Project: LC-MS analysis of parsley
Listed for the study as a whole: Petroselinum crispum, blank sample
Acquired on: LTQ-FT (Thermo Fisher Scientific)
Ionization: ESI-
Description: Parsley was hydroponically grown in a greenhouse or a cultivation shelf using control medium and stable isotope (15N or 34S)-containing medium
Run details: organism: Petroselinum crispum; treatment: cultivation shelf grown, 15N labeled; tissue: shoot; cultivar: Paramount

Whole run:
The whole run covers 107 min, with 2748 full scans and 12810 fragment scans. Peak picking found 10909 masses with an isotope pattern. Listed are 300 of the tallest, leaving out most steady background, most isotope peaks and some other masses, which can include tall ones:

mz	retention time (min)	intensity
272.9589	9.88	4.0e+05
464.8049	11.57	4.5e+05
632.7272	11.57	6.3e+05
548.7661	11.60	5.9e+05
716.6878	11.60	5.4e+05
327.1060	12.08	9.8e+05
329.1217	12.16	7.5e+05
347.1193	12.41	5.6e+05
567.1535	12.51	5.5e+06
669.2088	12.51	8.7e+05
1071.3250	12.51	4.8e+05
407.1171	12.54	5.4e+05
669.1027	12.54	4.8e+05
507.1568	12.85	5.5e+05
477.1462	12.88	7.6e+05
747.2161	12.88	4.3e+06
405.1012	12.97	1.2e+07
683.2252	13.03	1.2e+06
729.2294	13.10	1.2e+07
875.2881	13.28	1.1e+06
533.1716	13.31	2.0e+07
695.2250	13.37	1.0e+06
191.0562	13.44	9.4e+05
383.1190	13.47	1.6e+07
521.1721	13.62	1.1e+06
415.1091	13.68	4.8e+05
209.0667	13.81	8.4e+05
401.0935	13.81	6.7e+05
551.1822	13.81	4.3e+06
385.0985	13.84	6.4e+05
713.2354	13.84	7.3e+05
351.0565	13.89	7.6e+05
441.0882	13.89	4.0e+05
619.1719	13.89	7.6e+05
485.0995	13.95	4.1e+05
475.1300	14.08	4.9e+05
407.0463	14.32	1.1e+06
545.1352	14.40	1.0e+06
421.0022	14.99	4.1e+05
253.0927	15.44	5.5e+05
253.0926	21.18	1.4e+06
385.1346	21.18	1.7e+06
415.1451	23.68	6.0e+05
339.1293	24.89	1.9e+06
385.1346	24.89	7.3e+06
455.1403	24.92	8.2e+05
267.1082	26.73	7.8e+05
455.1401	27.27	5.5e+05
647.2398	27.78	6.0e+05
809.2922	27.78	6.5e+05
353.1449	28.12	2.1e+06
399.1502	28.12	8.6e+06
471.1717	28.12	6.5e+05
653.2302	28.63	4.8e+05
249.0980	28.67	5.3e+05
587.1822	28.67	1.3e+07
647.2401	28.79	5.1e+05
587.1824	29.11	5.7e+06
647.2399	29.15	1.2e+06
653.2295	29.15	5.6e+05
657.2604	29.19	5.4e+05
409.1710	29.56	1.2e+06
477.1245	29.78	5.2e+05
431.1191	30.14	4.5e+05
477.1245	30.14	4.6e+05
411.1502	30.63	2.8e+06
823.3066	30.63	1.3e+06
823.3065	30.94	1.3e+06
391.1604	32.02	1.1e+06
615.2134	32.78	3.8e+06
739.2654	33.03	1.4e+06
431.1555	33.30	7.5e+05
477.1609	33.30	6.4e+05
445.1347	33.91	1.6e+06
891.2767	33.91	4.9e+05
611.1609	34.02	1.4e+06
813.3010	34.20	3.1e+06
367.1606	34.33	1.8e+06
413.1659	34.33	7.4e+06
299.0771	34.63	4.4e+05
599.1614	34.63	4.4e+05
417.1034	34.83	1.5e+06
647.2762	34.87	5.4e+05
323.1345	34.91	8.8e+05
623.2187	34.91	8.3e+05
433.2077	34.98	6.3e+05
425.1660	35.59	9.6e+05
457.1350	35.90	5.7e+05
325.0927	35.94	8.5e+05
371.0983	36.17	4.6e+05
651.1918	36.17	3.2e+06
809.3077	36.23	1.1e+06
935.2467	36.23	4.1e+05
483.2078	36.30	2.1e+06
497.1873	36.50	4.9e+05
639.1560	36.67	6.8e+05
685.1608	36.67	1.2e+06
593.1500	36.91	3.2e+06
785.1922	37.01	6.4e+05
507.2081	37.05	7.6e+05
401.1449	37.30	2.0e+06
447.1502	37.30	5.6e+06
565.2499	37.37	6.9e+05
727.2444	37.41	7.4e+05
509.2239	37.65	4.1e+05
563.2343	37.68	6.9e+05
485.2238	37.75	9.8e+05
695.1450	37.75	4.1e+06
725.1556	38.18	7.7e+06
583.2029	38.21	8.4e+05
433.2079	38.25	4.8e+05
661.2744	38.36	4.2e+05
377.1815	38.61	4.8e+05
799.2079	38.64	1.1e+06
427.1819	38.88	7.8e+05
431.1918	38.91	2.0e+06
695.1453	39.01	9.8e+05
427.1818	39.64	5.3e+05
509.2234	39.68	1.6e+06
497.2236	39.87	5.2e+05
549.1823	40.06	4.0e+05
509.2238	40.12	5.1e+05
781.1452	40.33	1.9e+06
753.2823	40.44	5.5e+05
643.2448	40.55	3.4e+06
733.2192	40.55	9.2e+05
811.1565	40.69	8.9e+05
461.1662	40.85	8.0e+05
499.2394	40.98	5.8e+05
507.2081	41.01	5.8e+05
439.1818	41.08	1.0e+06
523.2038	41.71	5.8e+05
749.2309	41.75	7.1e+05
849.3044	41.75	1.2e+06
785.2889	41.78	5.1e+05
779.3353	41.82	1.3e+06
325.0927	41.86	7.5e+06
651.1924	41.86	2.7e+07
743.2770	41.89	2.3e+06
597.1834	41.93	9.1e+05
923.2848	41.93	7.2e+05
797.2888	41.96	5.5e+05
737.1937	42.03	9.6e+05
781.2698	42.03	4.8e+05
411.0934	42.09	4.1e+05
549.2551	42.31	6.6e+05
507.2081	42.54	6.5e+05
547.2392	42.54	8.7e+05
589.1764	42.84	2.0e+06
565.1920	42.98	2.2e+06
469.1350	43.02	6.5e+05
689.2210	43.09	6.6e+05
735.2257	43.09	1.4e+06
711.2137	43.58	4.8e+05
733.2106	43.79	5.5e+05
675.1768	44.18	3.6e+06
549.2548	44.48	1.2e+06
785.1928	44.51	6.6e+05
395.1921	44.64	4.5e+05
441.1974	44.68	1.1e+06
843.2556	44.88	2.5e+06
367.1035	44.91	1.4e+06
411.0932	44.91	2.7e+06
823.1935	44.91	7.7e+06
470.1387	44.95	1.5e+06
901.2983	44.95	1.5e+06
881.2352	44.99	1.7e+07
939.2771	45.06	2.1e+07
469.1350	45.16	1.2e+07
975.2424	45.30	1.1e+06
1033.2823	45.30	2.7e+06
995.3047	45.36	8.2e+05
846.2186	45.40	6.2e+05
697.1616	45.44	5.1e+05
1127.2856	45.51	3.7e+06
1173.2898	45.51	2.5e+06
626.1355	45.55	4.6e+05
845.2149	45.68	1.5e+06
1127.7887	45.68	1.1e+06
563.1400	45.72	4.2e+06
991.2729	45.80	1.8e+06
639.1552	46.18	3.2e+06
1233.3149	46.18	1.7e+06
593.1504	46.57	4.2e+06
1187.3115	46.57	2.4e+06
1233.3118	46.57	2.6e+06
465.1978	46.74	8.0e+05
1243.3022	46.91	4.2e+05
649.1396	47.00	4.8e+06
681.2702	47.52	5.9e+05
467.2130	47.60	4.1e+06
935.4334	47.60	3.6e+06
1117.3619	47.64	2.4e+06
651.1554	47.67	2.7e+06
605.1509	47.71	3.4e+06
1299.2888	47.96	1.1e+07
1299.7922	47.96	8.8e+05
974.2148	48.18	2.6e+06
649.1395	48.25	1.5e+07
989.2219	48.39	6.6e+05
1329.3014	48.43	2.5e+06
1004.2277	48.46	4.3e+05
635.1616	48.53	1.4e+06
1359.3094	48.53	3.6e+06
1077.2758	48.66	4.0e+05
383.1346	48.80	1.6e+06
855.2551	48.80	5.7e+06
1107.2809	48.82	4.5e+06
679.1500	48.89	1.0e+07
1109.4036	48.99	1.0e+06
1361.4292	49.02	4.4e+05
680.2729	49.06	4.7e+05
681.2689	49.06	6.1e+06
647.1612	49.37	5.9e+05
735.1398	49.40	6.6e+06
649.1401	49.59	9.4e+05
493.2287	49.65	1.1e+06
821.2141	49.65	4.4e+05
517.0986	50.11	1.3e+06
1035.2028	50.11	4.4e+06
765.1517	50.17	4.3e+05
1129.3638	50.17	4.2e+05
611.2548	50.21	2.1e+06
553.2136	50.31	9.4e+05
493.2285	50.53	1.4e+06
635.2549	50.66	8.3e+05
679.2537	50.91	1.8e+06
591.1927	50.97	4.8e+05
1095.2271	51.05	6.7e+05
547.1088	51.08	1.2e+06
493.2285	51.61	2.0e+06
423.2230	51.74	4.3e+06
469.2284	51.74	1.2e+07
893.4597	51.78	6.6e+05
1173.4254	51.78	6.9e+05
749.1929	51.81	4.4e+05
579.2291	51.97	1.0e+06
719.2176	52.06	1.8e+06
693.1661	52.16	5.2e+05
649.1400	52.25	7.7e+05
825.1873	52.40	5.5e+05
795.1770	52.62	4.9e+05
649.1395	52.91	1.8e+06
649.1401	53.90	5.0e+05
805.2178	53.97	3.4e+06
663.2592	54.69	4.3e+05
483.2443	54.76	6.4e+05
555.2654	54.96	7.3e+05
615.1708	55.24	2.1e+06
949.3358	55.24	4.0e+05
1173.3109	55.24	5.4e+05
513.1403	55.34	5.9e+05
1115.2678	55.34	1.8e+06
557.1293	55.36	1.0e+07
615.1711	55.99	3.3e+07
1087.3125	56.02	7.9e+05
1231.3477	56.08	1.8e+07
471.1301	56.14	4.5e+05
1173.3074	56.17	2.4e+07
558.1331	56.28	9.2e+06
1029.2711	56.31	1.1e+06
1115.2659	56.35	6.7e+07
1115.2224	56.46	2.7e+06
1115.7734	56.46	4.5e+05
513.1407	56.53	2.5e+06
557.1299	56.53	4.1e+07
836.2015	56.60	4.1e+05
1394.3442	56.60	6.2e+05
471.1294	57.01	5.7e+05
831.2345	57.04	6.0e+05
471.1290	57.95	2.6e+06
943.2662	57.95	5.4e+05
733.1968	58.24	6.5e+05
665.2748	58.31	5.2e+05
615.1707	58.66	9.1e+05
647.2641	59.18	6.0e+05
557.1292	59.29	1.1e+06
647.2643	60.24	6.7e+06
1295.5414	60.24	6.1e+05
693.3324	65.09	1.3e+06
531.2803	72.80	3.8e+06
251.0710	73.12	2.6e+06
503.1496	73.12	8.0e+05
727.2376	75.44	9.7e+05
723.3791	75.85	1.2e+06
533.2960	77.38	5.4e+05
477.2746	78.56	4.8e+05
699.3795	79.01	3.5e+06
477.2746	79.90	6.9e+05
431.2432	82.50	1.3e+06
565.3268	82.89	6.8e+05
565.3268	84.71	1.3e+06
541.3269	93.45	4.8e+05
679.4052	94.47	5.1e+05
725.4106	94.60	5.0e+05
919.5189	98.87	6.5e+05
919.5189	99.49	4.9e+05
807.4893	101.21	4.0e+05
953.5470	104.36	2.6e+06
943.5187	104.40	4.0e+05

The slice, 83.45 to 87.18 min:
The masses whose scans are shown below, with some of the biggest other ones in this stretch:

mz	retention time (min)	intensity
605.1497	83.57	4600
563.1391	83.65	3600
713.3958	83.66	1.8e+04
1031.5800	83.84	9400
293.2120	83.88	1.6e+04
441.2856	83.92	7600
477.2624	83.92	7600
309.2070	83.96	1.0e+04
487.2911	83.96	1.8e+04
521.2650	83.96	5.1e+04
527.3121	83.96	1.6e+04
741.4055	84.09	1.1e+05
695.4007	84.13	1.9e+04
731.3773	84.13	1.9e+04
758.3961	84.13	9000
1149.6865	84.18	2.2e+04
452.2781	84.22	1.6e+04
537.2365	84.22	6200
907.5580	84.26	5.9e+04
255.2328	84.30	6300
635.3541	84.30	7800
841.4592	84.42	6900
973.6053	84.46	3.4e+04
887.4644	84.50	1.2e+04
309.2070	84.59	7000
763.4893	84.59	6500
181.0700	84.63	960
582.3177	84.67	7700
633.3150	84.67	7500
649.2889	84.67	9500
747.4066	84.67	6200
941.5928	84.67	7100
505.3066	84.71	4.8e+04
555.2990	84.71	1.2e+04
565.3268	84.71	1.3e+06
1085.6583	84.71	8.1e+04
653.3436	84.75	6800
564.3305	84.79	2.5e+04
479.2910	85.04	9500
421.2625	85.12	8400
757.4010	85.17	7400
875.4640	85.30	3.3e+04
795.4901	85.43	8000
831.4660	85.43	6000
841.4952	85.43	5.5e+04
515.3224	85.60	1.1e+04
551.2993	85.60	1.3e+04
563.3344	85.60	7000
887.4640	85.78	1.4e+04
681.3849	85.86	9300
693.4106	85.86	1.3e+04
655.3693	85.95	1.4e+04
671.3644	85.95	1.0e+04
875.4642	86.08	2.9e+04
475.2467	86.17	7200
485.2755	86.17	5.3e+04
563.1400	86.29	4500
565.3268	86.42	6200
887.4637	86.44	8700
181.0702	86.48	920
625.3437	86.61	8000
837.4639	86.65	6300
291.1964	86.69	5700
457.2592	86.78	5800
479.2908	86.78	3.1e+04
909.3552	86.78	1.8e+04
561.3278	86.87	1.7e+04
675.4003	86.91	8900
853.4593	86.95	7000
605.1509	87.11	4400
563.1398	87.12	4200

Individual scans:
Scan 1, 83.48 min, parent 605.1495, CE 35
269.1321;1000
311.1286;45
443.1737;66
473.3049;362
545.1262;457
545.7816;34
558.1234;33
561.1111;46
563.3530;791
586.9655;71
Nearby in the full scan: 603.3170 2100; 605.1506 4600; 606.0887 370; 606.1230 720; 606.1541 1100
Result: Ion formula probably C28H29O15-. A better scan would help confirm this.

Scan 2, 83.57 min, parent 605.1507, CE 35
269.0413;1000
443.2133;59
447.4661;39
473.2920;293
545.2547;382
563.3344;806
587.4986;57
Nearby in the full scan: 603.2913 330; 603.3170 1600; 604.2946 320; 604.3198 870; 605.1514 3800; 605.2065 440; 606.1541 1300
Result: Composition C28H29O15-; not identified further. A better scan would help confirm this. Much of the strong signal is not assigned to this ion.

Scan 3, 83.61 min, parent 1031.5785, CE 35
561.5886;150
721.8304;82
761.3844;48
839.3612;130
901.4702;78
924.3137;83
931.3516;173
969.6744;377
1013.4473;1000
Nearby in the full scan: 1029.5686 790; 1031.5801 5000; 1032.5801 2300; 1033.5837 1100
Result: Ion formula probably C52H87O20-. Much of the strong signal is not assigned to this ion.

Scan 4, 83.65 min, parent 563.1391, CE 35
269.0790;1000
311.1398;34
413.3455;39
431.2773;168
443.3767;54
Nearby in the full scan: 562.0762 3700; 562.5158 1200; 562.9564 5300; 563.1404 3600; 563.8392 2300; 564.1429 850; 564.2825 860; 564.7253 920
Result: Candidate ion formulas, none certain: C20H28N4O13P-, score 0.08. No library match. The spectrum may be mixed.

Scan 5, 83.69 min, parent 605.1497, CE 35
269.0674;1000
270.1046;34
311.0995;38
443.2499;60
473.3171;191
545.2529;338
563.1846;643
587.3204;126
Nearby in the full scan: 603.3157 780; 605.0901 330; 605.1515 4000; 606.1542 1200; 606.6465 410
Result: Ion formula probably C28H29O15-. A better scan would help confirm this. Much of the strong signal is not assigned to this ion.

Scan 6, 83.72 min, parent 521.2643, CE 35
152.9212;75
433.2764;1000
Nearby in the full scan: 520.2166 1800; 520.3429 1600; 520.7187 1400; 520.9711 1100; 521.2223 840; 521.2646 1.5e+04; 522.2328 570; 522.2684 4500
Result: Candidate ion formulas, none certain: C30H37N2O6-, score 0.09. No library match.

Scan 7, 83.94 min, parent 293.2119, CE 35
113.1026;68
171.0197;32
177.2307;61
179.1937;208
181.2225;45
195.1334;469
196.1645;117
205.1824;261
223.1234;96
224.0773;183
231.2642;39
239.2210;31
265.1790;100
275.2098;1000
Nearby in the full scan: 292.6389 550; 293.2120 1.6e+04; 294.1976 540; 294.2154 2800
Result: Ion formula probably C18H29O3-. A better scan would help confirm this. Much of the strong signal is not assigned to this ion.

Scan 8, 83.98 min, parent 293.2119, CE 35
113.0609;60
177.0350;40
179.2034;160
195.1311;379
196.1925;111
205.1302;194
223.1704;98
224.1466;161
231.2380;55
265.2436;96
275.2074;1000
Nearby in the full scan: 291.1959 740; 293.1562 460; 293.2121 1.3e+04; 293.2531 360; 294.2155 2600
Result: Likely formula C18H30O3 ([M-H]-, ion C18H29O3-). Much of the strong signal is not assigned to this ion.

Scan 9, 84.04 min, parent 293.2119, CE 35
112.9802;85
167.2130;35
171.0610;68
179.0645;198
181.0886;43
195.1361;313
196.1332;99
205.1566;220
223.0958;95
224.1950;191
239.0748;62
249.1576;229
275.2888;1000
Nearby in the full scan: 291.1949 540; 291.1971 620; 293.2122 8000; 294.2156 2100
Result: Ion formula probably C18H29O3-. A better scan would help confirm this. Much of the strong signal is not assigned to this ion.

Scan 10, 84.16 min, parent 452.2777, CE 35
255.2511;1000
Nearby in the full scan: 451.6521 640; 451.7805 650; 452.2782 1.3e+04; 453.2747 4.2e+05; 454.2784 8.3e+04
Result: Ion formula probably C21H43NO7P-. A better scan would help confirm this.

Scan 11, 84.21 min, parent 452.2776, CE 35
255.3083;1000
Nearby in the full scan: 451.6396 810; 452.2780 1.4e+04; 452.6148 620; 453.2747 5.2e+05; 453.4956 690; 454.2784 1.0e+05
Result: Ion formula probably C21H43NO7P-. A better scan would help confirm this. Much of the strong signal is not assigned to this ion.

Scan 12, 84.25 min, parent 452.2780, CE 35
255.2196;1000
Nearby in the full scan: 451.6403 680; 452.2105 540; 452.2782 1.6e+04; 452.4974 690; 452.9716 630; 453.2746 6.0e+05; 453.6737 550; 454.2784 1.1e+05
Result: Probably LPE 16:0, C21H44NO7P, as [M-H]-. A better scan would help confirm this. Estimated probability 0.70.

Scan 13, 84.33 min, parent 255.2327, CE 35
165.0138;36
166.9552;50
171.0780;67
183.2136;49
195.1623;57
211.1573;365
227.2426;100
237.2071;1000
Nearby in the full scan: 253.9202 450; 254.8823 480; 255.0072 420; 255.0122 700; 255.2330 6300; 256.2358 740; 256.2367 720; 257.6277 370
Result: Ion formula probably C16H31O2-. Much of the strong signal is not assigned to this ion.

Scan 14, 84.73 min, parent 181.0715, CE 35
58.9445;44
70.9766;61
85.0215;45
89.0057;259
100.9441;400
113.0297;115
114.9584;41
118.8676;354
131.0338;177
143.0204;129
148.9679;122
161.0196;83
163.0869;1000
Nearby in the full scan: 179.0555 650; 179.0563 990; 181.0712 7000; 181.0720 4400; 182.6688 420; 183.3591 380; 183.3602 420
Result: Ion formula probably C6H13O6-. Much of the strong signal is not assigned to this ion.

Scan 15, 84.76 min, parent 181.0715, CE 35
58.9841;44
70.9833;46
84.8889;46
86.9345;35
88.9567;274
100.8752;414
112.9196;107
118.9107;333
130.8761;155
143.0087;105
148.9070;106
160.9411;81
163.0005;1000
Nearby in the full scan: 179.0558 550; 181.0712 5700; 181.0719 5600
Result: Ion formula probably C6H13O6-. Much of the strong signal is not assigned to this ion. The spectrum may be mixed.

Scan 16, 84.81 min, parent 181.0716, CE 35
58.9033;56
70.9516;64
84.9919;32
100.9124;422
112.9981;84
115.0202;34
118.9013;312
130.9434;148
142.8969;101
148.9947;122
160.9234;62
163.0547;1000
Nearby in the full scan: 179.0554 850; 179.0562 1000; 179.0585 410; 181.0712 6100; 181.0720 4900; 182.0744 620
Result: Ion formula probably C6H13O6-. Much of the strong signal is not assigned to this ion. The spectrum may be mixed.

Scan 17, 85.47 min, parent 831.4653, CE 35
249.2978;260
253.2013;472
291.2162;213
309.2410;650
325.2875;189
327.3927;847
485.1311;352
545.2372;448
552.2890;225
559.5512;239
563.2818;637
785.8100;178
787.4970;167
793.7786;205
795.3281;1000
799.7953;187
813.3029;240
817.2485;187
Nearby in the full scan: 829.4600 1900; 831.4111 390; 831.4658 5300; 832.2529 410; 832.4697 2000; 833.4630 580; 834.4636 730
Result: Ion formula probably C43H72ClO13-. Another ion of the same compound would help confirm this. Much of the strong signal is not assigned to this ion.

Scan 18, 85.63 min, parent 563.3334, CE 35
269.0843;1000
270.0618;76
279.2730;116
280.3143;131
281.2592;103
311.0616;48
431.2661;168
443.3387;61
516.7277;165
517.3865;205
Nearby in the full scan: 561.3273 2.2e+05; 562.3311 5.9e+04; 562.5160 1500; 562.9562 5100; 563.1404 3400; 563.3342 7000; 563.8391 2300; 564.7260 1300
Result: Candidate ion formulas, none certain: C30H47N2O8-, score 0.40. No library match. The spectrum may be mixed.

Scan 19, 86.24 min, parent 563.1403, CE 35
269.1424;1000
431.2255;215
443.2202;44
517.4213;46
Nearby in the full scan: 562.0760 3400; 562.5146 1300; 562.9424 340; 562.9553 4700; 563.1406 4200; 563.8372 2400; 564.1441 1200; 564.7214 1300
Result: Ion formula probably C26H27O14-. A better scan would help confirm this. Much of the strong signal is not assigned to this ion. The spectrum may be mixed.

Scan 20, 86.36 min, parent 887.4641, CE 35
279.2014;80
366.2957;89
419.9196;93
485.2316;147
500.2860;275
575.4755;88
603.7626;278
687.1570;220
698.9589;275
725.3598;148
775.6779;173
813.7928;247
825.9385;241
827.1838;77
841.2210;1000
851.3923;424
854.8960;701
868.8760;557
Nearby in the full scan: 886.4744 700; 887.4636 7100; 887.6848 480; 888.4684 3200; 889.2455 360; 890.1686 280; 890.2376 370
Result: Ion formula probably C44H71O18-. Much of the strong signal is not assigned to this ion.

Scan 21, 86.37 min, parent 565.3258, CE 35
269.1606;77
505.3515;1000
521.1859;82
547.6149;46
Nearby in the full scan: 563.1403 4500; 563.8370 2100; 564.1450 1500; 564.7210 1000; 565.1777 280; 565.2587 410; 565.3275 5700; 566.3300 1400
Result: Candidate ion formulas, none certain: C26H50N2O9P-, score 0.30. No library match.

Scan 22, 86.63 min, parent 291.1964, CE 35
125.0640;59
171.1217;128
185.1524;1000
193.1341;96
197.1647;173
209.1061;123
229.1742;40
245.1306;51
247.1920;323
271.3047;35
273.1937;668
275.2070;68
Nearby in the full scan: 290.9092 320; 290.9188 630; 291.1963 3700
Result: Ion formula probably C18H27O3-. Much of the strong signal is not assigned to this ion.

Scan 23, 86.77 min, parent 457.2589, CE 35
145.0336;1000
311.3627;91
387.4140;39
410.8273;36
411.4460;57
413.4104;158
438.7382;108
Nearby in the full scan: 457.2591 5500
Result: Ion formula probably C27H37O6-. Much of the strong signal is not assigned to this ion.

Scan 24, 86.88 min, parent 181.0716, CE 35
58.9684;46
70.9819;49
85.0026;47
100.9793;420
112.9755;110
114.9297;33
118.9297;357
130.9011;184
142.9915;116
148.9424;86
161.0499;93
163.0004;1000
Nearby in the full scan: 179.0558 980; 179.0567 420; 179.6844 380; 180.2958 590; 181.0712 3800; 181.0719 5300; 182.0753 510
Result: Ion formula probably C6H13O6-. Much of the strong signal is not assigned to this ion.

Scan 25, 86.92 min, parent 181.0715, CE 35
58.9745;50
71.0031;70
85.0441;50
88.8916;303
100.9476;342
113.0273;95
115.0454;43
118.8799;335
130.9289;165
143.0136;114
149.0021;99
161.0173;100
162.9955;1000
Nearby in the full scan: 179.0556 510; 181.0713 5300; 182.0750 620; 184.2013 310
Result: Ion formula probably C6H13O6-. Much of the strong signal is not assigned to this ion.

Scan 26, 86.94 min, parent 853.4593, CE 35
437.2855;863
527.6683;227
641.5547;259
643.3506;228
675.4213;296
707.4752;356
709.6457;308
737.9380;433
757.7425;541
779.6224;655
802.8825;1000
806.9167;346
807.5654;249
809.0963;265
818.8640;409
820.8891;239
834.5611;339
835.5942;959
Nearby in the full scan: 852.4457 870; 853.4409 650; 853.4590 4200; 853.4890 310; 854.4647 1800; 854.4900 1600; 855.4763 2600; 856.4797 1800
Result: Ion formula probably C44H69O16-. Much of the strong signal is not assigned to this ion.

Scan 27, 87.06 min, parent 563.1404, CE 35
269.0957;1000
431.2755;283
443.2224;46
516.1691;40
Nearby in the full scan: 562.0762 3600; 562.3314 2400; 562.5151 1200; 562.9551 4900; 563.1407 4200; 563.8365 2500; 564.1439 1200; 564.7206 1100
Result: Composition C26H27O14-; not identified further. A better scan would help confirm this. The spectrum may be mixed.

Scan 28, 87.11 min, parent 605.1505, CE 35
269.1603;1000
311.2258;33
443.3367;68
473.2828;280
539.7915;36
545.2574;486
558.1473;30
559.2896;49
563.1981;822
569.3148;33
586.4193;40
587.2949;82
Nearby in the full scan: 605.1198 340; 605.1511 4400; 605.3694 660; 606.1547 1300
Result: Ion formula probably C28H29O15-. A better scan would help confirm this. Much of the strong signal is not assigned to this ion.

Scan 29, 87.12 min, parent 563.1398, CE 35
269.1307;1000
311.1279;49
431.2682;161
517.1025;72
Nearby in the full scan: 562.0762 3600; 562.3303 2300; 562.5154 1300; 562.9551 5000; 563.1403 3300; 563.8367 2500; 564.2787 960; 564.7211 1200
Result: Composition C26H27O14-; not identified further. A better scan would help confirm this. Much of the strong signal is not assigned to this ion. The spectrum may be mixed.

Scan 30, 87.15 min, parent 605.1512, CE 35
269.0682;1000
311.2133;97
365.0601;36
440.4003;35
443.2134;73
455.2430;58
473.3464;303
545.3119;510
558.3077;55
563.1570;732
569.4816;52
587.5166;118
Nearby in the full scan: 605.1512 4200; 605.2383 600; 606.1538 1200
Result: Ion formula probably C28H29O15-. A better scan would help confirm this. Much of the strong signal is not assigned to this ion.

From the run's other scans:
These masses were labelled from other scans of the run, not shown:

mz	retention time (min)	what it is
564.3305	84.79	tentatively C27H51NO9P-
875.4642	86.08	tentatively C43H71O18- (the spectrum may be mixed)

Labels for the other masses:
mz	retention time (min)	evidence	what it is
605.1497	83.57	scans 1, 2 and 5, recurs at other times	tentatively C28H29O15- (perhaps background, or a peak's tail)
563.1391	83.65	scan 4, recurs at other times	unknown (perhaps background, or a peak's tail)
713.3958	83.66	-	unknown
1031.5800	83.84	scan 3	tentatively C52H87O20- (the spectrum may be mixed)
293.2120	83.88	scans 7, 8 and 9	probably C18H30O3 [M-H]- (the spectrum may be mixed)
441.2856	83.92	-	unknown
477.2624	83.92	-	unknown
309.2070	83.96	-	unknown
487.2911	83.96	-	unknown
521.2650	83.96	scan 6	unknown
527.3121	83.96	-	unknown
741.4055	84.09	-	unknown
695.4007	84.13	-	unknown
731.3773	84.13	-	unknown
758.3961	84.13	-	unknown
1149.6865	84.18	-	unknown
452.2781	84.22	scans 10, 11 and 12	likely LPE 16:0, C21H44NO7P [M-H]-
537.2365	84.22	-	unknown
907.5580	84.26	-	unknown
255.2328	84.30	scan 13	tentatively C16H31O2- (the spectrum may be mixed)
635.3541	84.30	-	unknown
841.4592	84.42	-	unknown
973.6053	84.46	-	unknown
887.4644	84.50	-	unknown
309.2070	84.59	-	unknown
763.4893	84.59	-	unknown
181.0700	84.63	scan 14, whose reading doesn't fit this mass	unknown
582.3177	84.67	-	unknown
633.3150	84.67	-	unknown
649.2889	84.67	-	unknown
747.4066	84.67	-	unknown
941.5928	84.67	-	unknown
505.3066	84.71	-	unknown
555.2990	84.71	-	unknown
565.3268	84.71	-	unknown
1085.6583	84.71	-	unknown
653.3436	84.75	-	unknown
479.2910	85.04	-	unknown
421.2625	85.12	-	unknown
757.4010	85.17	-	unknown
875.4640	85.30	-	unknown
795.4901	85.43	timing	probably [M-H]- of the molecule that gives 831.4660 (tentatively C43H72O13)
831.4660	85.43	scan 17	tentatively C43H72ClO13- (the spectrum may be mixed), which with 795.4901 and 841.4952 fits [M+Cl]- of C43H72O13
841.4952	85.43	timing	probably [M+HCOO]- of the molecule that gives 831.4660 (tentatively C43H72O13)
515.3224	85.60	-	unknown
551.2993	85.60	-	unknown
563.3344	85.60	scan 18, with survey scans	probably an isotope peak of 561.3274
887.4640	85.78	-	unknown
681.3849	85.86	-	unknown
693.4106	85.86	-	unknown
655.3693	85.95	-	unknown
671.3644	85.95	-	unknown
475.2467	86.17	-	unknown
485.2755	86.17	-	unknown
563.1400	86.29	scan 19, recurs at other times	tentatively C26H27O14- (the spectrum may be mixed) (perhaps background, or a peak's tail)
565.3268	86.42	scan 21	unknown
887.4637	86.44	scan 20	tentatively C44H71O18- (the spectrum may be mixed)
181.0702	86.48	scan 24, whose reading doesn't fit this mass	unknown
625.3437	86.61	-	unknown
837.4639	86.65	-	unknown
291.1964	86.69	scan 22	tentatively C18H27O3- (the spectrum may be mixed)
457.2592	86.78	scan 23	tentatively C27H37O6- (the spectrum may be mixed)
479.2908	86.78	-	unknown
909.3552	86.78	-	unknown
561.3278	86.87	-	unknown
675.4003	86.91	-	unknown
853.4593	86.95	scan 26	tentatively C44H69O16- (the spectrum may be mixed)
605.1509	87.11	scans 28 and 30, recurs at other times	tentatively C28H29O15- (the spectrum may be mixed) (perhaps background, or a peak's tail)
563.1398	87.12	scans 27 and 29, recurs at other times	probably C26H27O14- (the spectrum may be mixed) (perhaps background, or a peak's tail)

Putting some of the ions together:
- At 85.43 min, 3 masses probably come from one molecule, C43H72O13: 831.4660 [M+Cl]-, 795.4901 [M-H]- and 841.4952 [M+HCOO]-.